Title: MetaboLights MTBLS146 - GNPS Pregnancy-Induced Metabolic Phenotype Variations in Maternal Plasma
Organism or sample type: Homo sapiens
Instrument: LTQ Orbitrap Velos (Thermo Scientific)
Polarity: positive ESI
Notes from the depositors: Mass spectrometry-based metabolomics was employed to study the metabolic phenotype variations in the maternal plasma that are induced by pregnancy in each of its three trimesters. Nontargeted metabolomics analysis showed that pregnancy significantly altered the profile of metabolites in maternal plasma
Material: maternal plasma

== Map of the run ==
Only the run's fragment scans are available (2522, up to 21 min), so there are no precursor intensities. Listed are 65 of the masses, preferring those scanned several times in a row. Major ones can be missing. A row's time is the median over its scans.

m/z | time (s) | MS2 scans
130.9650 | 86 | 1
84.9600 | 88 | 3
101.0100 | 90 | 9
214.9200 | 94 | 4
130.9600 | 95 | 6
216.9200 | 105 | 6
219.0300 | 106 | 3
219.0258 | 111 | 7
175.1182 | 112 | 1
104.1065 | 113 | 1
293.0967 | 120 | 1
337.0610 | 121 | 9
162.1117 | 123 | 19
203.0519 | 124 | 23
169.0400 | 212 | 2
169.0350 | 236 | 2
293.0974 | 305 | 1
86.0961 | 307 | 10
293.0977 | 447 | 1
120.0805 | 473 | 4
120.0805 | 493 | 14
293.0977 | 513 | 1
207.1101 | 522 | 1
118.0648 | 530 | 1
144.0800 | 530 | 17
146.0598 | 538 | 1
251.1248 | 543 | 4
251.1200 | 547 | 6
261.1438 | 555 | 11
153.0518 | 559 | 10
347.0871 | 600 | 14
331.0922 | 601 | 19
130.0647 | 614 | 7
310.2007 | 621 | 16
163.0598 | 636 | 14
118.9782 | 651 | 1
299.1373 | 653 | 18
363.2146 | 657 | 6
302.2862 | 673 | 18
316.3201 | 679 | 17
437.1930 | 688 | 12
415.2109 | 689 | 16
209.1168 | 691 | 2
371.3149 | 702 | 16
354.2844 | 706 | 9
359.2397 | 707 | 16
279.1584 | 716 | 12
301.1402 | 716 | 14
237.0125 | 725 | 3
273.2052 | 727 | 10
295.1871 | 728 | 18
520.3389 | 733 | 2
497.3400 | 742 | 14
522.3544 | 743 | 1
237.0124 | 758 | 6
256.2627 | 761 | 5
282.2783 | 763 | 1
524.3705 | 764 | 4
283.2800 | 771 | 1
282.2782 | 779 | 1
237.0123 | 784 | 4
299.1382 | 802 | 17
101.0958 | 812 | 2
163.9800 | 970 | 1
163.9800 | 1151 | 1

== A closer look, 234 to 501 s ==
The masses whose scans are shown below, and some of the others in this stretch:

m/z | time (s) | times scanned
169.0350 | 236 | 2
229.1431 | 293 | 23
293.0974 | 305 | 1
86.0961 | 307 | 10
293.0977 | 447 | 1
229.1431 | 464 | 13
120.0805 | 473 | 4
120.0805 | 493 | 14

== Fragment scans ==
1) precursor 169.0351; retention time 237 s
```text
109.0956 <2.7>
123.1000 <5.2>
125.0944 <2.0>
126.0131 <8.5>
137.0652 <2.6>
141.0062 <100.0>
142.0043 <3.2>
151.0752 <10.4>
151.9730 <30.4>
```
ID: The ion is C5H5N4O3+. This scan alone may not settle the call. Some main peaks are unassigned, so the spectrum may be mixed.

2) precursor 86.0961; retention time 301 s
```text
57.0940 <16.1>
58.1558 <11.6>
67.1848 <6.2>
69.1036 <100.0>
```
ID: The ion is C5H12N+. This scan alone may not settle the call. Some main peaks are unassigned, so the spectrum may be mixed.

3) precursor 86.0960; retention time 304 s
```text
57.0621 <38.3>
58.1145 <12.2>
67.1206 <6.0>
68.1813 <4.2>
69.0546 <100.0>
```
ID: The ion is C5H12N+. This scan alone may not settle the call. Some main peaks are unassigned, so the spectrum may be mixed.

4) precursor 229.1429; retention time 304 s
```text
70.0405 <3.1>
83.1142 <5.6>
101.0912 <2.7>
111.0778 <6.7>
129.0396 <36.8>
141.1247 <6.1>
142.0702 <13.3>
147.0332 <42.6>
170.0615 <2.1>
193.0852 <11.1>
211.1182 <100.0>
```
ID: Ion formula probably C12H21O4+. This scan alone may not settle the call. Some main peaks are unassigned, so the spectrum may be mixed.

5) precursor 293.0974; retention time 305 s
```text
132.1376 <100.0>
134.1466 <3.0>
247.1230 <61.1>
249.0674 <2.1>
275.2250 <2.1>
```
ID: Ion formula probably C10H17N2O8+. Another ion of the same compound would help confirm this. Some main peaks are unassigned, so the spectrum may be mixed.

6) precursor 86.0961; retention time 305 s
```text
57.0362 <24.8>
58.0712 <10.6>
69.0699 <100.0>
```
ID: The ion is C5H12N+. Estimated probability 1.00.
Fragment ions:
  69.0699: C5H9+ (NH3 lost)

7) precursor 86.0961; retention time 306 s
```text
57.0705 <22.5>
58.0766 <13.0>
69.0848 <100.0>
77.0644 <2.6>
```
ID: The ion is C5H12N+. This scan alone may not settle the call. Some main peaks are unassigned, so the spectrum may be mixed.

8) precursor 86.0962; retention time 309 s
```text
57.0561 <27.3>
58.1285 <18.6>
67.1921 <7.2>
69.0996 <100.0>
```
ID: The ion is C5H12N+. This scan alone may not settle the call. Some main peaks are unassigned, so the spectrum may be mixed.

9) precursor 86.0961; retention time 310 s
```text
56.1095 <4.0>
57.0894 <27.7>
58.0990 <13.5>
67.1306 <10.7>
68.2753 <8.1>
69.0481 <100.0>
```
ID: The ion is C5H12N+. This scan alone may not settle the call. Some main peaks are unassigned, so the spectrum may be mixed.

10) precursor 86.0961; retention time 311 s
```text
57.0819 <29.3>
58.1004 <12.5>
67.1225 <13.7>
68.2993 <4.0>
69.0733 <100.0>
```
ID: The ion is C5H12N+. This scan alone may not settle the call.

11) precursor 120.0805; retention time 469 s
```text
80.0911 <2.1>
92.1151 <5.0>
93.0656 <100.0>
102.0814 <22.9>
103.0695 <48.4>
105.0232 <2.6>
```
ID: Ion formula probably C8H10N+. This scan alone may not settle the call. Some main peaks are unassigned, so the spectrum may be mixed.

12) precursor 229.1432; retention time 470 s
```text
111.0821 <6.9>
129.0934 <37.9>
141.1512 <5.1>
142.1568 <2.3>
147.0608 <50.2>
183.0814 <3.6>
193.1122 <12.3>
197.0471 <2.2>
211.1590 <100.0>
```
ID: The ion is C12H21O4+. This scan alone may not settle the call. Some main peaks are unassigned, so the spectrum may be mixed.

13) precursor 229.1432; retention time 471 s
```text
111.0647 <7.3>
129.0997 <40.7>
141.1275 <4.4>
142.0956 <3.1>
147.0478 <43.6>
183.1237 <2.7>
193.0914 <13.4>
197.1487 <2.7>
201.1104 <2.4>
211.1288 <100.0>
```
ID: Ion formula probably C12H21O4+. This scan alone may not settle the call.

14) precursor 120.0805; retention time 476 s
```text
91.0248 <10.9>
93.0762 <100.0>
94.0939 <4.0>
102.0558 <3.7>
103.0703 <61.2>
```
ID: Ion formula probably C8H10N+. This scan alone may not settle the call. Some main peaks are unassigned, so the spectrum may be mixed.

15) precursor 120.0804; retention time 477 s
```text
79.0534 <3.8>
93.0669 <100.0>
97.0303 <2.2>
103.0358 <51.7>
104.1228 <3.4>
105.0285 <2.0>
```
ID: The ion is C8H10N+. This scan alone may not settle the call. Some main peaks are unassigned, so the spectrum may be mixed.

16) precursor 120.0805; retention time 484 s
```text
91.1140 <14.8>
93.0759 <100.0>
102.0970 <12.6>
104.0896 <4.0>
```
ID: Ion formula probably C8H10N+. This scan alone may not settle the call. Some main peaks are unassigned, so the spectrum may be mixed.

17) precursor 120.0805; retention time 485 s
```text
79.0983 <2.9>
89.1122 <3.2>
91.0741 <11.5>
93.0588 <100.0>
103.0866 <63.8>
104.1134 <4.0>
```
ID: Ion formula probably C8H10N+. This scan alone may not settle the call. Estimated probability 0.82.

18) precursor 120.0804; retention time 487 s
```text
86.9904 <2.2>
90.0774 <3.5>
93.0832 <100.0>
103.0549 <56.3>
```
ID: The ion is C8H10N+. This scan alone may not settle the call. Some main peaks are unassigned, so the spectrum may be mixed.

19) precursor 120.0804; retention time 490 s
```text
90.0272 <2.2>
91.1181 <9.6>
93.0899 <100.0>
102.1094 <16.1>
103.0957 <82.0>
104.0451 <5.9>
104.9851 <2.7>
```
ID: Ion formula probably C8H10N+. This scan alone may not settle the call. Some main peaks are unassigned, so the spectrum may be mixed.

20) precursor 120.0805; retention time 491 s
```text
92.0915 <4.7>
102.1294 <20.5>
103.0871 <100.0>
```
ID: Ion formula probably C8H10N+. This scan alone may not settle the call. Some main peaks are unassigned, so the spectrum may be mixed.

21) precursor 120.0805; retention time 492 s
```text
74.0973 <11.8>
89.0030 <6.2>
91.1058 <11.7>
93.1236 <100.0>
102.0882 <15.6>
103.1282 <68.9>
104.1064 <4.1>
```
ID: Ion formula probably C8H10N+. This scan alone may not settle the call. Some main peaks are unassigned, so the spectrum may be mixed.

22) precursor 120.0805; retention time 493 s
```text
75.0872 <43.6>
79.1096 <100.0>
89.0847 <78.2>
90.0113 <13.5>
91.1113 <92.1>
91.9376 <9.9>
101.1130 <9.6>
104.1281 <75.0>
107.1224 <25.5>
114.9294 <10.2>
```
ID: Ion formula probably C8H10N+. This scan alone may not settle the call. Some main peaks are unassigned, so the spectrum may be mixed.

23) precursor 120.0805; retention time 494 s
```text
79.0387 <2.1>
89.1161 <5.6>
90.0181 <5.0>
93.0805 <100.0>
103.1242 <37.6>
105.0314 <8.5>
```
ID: Ion formula probably C8H10N+. This scan alone may not settle the call. Some main peaks are unassigned, so the spectrum may be mixed.

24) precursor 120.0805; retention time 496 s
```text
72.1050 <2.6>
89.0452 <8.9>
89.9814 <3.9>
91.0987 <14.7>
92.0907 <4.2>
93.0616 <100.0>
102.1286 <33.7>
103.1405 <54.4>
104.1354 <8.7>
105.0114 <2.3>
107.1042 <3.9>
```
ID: Ion formula probably C8H10N+. This scan alone may not settle the call. Some main peaks are unassigned, so the spectrum may be mixed.

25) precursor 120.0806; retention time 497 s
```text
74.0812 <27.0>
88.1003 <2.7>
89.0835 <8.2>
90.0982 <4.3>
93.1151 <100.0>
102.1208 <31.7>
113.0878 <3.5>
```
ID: Ion formula probably C8H10N+. This scan alone may not settle the call. Some main peaks are unassigned, so the spectrum may be mixed.

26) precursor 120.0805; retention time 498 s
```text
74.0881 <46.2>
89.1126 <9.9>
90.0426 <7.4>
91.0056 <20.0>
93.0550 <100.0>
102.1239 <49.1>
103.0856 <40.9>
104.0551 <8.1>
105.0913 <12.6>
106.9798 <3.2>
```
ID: Ion formula probably C8H10N+. This scan alone may not settle the call. Some main peaks are unassigned, so the spectrum may be mixed.

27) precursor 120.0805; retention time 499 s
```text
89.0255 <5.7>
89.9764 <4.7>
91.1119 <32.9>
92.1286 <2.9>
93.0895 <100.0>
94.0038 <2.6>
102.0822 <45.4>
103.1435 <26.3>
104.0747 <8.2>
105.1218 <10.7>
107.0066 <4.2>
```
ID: Ion formula probably C8H10N+. This scan alone may not settle the call. Some main peaks are unassigned, so the spectrum may be mixed.

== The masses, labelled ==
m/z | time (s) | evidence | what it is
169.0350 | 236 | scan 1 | probably C5H5N4O3+ (the spectrum may be mixed)
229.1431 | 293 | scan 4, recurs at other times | tentatively C12H21O4+ (the spectrum may be mixed) (perhaps background, or a peak's tail)
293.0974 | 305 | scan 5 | tentatively C10H17N2O8+ (the spectrum may be mixed)
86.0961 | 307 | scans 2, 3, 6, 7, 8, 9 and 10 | probably C5H12N+ (the spectrum may be mixed)
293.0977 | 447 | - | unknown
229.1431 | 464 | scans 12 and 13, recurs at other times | probably C12H21O4+ (the spectrum may be mixed) (perhaps background, or a peak's tail)
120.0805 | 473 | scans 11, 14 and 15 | tentatively C8H10N+ (the spectrum may be mixed)
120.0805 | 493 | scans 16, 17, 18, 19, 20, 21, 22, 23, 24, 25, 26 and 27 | tentatively C8H10N+ (the spectrum may be mixed)